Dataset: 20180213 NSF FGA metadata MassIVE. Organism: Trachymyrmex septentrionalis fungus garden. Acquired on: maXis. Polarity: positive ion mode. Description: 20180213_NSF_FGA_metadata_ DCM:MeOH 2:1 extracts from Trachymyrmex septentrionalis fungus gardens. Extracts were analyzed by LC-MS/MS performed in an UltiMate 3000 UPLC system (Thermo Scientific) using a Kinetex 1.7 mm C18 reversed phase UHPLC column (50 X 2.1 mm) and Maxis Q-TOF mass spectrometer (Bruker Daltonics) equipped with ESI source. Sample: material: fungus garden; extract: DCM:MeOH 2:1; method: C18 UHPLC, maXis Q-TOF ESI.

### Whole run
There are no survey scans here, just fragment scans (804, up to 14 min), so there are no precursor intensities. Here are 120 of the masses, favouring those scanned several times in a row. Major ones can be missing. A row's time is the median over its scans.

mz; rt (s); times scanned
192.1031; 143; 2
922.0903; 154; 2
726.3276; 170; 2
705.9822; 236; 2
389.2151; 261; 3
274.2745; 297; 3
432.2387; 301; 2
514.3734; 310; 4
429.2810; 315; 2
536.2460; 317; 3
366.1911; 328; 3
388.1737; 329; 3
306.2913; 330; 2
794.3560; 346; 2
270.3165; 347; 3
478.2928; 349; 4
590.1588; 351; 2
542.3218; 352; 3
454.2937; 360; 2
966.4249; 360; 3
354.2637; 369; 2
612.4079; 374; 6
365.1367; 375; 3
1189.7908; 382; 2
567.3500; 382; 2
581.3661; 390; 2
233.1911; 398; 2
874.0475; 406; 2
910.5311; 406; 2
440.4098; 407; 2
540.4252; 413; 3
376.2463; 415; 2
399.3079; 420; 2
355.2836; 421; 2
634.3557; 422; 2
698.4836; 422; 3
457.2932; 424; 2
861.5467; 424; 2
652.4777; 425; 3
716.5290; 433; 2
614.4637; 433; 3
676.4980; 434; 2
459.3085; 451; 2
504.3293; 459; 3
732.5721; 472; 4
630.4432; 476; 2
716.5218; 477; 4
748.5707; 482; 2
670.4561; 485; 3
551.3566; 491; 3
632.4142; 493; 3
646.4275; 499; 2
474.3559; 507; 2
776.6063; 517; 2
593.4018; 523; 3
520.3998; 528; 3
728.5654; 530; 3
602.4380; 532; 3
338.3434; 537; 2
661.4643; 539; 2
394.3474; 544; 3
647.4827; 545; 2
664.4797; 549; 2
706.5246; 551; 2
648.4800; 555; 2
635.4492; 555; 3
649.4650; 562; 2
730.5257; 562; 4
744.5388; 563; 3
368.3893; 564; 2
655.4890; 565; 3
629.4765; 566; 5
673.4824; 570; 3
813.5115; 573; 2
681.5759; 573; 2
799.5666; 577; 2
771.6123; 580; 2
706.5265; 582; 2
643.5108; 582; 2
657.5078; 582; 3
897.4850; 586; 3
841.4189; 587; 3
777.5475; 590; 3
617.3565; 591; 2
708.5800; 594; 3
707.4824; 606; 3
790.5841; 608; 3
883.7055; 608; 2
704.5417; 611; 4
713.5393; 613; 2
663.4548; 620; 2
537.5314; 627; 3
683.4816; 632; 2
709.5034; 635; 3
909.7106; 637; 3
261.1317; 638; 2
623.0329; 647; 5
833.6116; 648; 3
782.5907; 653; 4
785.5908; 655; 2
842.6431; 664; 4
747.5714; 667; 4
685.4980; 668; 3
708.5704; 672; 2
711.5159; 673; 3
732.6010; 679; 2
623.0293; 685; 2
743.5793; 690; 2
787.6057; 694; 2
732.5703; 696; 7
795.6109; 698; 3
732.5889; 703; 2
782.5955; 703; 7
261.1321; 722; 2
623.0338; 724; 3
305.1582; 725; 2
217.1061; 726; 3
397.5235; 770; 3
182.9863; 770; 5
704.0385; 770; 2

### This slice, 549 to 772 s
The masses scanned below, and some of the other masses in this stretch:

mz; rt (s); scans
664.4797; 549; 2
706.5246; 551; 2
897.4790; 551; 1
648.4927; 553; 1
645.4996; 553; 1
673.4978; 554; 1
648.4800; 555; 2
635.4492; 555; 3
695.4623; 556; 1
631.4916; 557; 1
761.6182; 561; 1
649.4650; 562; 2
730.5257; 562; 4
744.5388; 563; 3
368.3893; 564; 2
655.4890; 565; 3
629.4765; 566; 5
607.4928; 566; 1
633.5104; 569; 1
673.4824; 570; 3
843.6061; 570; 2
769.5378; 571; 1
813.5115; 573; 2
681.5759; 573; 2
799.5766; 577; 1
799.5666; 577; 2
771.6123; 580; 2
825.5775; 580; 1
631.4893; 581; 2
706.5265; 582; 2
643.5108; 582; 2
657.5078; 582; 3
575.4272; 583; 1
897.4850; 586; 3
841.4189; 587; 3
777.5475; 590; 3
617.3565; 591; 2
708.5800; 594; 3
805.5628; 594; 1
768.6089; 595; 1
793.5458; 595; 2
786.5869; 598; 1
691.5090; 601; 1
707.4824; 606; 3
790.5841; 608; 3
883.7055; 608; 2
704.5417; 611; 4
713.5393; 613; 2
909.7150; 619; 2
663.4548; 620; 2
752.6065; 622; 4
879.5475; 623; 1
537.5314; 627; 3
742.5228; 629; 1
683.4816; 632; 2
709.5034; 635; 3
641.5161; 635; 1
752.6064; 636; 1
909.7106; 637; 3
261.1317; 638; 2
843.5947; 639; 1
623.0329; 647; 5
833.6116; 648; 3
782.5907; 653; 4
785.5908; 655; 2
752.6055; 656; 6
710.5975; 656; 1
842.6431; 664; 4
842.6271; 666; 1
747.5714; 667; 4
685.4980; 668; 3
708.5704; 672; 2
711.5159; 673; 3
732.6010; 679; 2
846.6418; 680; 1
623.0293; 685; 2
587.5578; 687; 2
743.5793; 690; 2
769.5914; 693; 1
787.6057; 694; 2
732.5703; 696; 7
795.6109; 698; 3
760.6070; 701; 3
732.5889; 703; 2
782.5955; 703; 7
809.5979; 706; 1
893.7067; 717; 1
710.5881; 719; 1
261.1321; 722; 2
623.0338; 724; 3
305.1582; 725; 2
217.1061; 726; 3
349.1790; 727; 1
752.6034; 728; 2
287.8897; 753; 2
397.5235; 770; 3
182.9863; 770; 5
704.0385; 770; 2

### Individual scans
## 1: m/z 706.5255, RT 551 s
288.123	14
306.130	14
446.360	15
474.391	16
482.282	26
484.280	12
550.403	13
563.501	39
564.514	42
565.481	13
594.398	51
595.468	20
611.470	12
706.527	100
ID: Formula candidates: C41H72NO8+, score 0.42.

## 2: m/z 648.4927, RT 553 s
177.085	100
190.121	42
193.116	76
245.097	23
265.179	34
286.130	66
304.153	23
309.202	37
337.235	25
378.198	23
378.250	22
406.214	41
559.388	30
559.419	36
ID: Formula candidates: C37H66N3O6+, score 0.16.

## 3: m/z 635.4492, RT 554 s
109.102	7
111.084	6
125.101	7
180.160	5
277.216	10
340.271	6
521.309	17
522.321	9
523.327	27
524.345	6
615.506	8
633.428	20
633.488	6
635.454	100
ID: Low-mass fragments fit 109.102 C8H13+. Formula candidates: C35H64NaO8+, score 0.09.

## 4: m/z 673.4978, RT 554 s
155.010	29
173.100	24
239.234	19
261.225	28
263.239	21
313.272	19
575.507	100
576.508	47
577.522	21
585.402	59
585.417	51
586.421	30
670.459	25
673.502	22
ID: Unassigned.

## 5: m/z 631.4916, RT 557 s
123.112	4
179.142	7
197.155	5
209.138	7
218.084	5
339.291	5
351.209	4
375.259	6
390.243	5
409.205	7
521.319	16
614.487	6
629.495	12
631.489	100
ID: Tentative composition C39H67O6+.

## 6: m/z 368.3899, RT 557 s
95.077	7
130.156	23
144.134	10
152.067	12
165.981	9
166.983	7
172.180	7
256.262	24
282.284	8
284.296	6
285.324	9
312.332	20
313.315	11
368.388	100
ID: Tentative composition C24H50NO+. This scan alone may not settle the call.

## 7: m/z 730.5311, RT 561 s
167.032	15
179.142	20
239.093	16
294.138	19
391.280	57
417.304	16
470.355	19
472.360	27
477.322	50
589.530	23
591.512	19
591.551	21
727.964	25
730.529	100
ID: Tentative composition C36H76NO13+. The call may need more than this one scan.

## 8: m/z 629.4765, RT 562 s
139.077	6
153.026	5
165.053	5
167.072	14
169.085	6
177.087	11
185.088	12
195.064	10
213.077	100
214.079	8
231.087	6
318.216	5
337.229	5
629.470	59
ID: Tentative composition C37H66NaO6+. Another ion of the same compound would help confirm this. (p = 0.84).
Peaks: m/z 169.085 C9H13O3+; m/z 177.087 C9H14NaO2+; m/z 195.064 C10H11O4+; m/z 213.077 C10H13O5+; m/z 231.087 C10H15O6+; m/z 629.470 C37H66NaO6+ precursor

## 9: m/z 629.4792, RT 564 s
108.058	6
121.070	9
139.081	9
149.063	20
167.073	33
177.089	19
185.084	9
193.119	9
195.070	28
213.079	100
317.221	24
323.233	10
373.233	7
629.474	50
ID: Tentative composition C37H66NaO6+. Another ion of the same compound would help confirm this. Some main peaks are unassigned, so the spectrum may be mixed.

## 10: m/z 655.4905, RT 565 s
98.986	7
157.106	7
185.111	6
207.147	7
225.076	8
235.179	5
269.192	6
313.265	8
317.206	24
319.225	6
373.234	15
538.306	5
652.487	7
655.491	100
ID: Tentative composition C39H68NaO6+. The call may need more than this one scan.

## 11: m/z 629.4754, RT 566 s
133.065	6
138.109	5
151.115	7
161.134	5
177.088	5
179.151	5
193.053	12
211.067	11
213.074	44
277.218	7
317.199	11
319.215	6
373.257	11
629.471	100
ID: Tentative composition C37H66NaO6+.
Peaks: m/z 133.065 C9H9O+; m/z 177.088 C9H14NaO2+; m/z 277.218 C18H29O2+; m/z 629.471 C37H66NaO6+ precursor

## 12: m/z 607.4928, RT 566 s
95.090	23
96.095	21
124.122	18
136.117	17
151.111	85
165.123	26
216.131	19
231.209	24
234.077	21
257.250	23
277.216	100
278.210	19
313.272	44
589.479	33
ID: Tentative composition C37H67O6+.

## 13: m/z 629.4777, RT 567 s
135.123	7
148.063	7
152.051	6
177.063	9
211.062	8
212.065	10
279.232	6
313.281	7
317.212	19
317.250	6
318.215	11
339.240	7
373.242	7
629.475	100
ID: Ion formula C37H66NaO6+; adduct and structure open. Another ion of the same compound would help confirm this.

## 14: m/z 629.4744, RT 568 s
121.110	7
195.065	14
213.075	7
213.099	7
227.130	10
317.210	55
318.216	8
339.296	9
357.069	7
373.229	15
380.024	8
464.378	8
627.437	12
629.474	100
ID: Ion formula C37H66NaO6+; adduct and structure open. Another ion of the same compound would help confirm this.

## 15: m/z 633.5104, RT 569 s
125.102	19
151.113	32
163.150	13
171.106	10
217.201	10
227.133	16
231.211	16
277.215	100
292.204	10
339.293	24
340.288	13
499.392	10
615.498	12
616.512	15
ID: Tentative composition C39H69O6+. The call may need more than this one scan.

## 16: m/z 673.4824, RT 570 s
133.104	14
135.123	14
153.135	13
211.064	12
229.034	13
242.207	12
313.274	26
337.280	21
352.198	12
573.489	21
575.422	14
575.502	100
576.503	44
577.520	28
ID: C37H70O8P+; most likely C37H69O8P as [M+H]+. No structure assigned. (p = 0.75). Class: Glycerophospholipids.
Peaks: m/z 313.274 C19H37O3+; m/z 573.489 C37H65O4+; m/z 575.422 C35H60O4P+; m/z 575.502 C37H67O4+ loss of H3PO4; m/z 577.520 C37H69O4+ loss of HO4P

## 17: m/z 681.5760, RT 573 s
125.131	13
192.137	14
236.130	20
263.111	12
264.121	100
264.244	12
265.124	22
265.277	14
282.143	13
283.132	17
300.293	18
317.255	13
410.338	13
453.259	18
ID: Low-mass fragments fit 125.131 C9H17+.

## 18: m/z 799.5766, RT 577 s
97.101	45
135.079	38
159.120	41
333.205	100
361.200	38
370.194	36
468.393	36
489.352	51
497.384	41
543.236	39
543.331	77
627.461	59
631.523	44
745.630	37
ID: Low-mass fragments fit 97.101 C7H13+.

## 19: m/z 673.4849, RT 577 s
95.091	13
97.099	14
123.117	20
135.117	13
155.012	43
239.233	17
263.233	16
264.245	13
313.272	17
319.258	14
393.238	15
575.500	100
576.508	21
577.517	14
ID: Tentative composition C37H70O8P+. This scan alone may not settle the call. (p = 0.67).
Peaks: m/z 123.117 C9H15+; m/z 135.117 C10H15+; m/z 313.272 C19H37O3+; m/z 393.238 C19H38O6P+; m/z 575.500 C37H67O4+ loss of H3PO4; m/z 577.517 C37H69O4+ loss of HO4P

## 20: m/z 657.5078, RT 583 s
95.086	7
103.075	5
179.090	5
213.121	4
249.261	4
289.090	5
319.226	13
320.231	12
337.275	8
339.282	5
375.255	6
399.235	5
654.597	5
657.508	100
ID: Tentative composition C41H69O6+.

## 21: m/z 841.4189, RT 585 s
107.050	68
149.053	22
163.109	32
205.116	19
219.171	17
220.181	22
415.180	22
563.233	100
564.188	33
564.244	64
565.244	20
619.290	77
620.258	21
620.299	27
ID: Tentative composition C49H61O12+. This scan alone may not settle the call. Some main peaks are unassigned, so the spectrum may be mixed.

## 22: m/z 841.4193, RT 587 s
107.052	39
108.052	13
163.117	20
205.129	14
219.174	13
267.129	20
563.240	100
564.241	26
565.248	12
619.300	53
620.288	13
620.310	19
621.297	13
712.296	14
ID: Tentatively CC(C)(C)c1cc(CCC(=O)OCC(COC(=O)CCc2ccc(O)cc2)(COC(=O)CCc2ccc(O)cc2)COC(=O)CCc2ccc(O)cc2)cc(C(C)(C)C)c1O (C49H60O12, [M+H]+). (p = 0.57). Class: Carboxylic acids and derivatives. This scan alone may not settle the call.
Candidates for C49H60O12 [M+H]+, with the chance of each: CC(C)(C)c1cc(CCC(=O)OCC(COC(=O)CCc2ccc(O)cc2)(COC(=O)CCc2ccc(O)cc2)COC(=O)CCc2ccc(O)cc2)cc(C(C)(C)C)c1O: 57%; other: 43%
Peaks: m/z 219.174 C15H23O+; m/z 563.240 C36H35O6+; m/z 619.300 C40H43O6+

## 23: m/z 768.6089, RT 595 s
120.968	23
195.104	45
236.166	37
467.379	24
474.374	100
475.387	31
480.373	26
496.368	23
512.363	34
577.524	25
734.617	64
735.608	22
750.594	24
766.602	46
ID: Losses from the precursor: H2O to 750.594, H2S to 734.617.

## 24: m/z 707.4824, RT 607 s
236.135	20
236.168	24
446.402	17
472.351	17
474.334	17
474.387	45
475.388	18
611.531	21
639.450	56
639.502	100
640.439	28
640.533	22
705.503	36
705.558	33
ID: Tentative composition C37H72O10P+. Another ion of the same compound would help confirm this.

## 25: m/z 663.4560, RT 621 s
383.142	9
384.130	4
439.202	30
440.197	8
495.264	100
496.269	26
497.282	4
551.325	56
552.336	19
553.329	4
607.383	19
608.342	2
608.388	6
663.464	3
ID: [M+H]+, C42H63O4P, CC(C)(C)c1ccc(OP(=O)(Oc2ccc(C(C)(C)C)cc2C(C)(C)C)Oc2ccc(C(C)(C)C)cc2C(C)(C)C)c(C(C)(C)C)c1, Tris(2,4-di-tert-butylphenyl)phosphate [level 2]. (Organic acids and derivatives / Organic phosphoric acids and derivatives).
Peaks: m/z 383.142 C22H24O4P+; m/z 439.202 C26H32O4P+; m/z 495.264 C30H40O4P+; m/z 551.325 C34H48O4P+

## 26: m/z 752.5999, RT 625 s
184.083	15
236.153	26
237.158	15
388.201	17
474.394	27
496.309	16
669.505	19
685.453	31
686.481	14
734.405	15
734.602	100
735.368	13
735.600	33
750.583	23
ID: Tentative composition C44H82NO8+. Some main peaks are unassigned, so the spectrum may be mixed.

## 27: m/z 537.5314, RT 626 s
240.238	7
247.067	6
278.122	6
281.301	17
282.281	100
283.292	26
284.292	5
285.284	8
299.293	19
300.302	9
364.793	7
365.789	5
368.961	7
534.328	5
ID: Ion formula C34H69N2O2+; adduct and structure open. This scan alone may not settle the call.

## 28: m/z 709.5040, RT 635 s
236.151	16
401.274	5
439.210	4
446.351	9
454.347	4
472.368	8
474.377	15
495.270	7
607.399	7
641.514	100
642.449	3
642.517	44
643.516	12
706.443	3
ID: Tentative composition C37H74O10P+.
Peaks: m/z 495.270 C23H44O9P+; m/z 607.399 C31H60O9P+

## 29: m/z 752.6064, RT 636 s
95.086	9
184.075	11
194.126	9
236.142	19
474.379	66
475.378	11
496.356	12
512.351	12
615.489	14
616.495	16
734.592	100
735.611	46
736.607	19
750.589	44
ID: Losses from the precursor: H2O to 734.592. Low-mass fragments fit 95.086 C7H11+.

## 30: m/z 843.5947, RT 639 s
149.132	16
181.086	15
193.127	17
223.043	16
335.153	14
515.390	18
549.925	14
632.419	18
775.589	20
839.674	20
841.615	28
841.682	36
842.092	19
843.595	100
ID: Low-mass fragments fit 149.132 C11H17+.

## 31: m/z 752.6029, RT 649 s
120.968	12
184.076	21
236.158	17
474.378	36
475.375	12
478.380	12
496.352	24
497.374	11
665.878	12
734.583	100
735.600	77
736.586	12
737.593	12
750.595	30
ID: Tentative composition C44H82NO8+. The call may need more than this one scan.

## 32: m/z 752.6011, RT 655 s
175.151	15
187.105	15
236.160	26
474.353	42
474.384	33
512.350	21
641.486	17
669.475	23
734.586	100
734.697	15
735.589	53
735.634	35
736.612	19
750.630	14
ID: Tentative composition C44H82NO8+.

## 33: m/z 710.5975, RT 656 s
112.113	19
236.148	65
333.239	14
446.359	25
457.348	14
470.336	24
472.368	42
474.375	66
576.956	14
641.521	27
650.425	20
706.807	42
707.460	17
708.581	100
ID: Tentative composition C42H80NO7+. This scan alone may not settle the call.

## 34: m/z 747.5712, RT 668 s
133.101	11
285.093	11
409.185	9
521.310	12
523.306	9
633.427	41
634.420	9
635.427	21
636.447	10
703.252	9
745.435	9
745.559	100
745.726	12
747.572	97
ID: Low-mass fragments fit 133.101 C10H13+. Formula candidates: C40H79N2O10+, score 0.44.

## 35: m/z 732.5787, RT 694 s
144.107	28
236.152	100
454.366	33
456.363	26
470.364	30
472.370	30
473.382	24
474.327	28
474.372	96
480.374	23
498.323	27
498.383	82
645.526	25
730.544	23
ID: Unknown.

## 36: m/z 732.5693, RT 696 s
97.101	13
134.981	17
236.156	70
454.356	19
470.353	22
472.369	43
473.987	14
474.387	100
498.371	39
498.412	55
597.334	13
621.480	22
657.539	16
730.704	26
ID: Losses from the precursor: C2H5NO2 to 657.539. Low-mass fragments fit 97.101 C7H13+.

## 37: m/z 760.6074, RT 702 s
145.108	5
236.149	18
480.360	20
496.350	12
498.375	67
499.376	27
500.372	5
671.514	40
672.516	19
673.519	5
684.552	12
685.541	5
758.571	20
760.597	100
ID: DGTS or DGTA betaine lipid; DGTS 36:4; C46H81NO7; [M+H]+.
Peaks: m/z 236.149 C10H22NO5+; m/z 498.375 C28H52NO6+; m/z 500.372 C31H50NO4+; m/z 684.552 C43H74NO5+ loss of C3H8O2; m/z 685.541 C43H73O6+ loss of C3H9NO

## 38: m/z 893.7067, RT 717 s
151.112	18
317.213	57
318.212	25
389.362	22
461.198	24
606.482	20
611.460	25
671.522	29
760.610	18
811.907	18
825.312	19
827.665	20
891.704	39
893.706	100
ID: Low-mass fragments fit 151.112 C10H15O+.

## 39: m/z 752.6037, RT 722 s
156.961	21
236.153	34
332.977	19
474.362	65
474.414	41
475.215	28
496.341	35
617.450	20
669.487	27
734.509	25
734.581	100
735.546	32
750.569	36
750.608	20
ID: Tentative composition C44H82NO8+. Some main peaks are unassigned, so the spectrum may be mixed.

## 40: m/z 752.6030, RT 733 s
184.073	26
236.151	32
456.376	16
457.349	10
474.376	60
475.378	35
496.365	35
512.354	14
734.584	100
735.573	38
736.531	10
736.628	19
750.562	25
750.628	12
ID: Tentative composition C44H82NO8+.

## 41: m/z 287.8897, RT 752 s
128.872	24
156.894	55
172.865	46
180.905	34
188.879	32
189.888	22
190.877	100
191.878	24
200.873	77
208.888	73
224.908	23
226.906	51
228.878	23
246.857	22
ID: Tentative composition C4H5Cl2KNO5S+. This scan alone may not settle the call. Some main peaks are unassigned, so the spectrum may be mixed.

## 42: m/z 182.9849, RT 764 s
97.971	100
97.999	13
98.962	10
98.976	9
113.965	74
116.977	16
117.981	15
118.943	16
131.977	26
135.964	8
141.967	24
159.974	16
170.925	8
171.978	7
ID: Likely inorganic or metal-containing ion. This scan alone may not settle the call. (p = 0.77)

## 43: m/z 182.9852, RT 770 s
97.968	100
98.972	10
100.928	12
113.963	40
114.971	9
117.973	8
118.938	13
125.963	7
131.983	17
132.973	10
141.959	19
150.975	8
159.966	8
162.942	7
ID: Likely inorganic or metal-containing ion. (p = 0.80)

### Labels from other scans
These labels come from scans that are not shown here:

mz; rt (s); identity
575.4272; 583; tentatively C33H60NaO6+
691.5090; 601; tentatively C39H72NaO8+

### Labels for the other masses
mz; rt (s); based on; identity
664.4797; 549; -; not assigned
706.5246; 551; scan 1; not assigned
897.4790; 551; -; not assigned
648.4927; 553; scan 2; not assigned
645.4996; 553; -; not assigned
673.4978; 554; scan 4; not assigned
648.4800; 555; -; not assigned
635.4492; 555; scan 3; not assigned
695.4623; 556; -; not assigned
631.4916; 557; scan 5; tentatively C39H67O6+
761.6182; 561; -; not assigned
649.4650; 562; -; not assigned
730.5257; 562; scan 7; tentatively C36H76NO13+
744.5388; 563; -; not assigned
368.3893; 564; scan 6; tentatively C24H50NO+
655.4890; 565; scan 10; tentatively C39H68NaO6+
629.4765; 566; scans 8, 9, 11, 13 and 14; tentatively C37H66NaO6+
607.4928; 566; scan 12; tentatively C37H67O6+
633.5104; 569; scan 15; tentatively C39H69O6+
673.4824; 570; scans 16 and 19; probably C37H69O8P [M+H]+
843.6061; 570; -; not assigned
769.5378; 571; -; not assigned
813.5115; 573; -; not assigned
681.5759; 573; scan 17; not assigned
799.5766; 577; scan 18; not assigned
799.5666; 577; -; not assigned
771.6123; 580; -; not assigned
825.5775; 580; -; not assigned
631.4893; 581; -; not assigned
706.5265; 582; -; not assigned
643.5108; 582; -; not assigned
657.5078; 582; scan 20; tentatively C41H69O6+
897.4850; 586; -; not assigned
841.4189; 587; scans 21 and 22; tentatively CC(C)(C)c1cc(CCC(=O)OCC(COC(=O)CCc2ccc(O)cc2)(COC(=O)CCc2ccc(O)cc2)COC(=O)CCc2ccc(O)cc2)cc(C(C)(C)C)c1O, C49H60O12 [M+H]+, usually a lab contaminant
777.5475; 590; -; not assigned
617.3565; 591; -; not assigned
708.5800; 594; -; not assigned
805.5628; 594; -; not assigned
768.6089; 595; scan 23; not assigned
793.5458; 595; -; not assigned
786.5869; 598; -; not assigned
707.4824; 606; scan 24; tentatively C37H72O10P+
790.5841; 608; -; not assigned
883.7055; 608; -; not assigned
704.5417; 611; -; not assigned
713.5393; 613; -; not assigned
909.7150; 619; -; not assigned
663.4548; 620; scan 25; putatively Tris(2,4-di-tert-butylphenyl)phosphate, C42H63O4P [M+H]+, usually a lab contaminant
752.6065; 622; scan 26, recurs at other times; tentatively C44H82NO8+ (the spectrum may be mixed) (perhaps background, or a peak's tail)
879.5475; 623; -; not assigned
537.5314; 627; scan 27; probably C34H69N2O2+
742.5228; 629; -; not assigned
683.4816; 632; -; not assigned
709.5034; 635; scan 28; tentatively C37H74O10P+
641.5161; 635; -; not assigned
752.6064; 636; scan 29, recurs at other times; not assigned (perhaps background, or a peak's tail)
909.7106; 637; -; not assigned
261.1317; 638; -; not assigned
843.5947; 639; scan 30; not assigned
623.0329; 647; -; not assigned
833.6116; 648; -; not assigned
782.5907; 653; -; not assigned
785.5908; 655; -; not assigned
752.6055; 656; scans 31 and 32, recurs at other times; tentatively C44H82NO8+ (perhaps background, or a peak's tail)
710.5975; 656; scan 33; tentatively C42H80NO7+
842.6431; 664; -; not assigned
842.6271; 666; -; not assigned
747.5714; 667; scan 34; not assigned
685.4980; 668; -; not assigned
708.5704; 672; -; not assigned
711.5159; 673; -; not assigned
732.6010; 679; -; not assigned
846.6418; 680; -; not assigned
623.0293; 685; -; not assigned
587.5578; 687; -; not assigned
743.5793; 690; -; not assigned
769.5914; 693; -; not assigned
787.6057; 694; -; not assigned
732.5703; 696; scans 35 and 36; not assigned
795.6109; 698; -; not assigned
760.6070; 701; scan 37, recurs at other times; DGTS 36:4, C46H81NO7 [M+H]+ (perhaps background, or a peak's tail)
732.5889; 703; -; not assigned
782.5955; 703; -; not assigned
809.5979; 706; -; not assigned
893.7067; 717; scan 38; not assigned
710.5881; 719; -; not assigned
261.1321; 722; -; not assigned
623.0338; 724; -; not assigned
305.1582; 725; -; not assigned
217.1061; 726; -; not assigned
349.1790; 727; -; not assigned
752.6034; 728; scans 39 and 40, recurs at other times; tentatively C44H82NO8+ (the spectrum may be mixed) (perhaps background, or a peak's tail)
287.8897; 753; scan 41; tentatively C4H5Cl2KNO5S+ (the spectrum may be mixed)
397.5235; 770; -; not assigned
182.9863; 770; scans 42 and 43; probably an inorganic or metal-containing ion
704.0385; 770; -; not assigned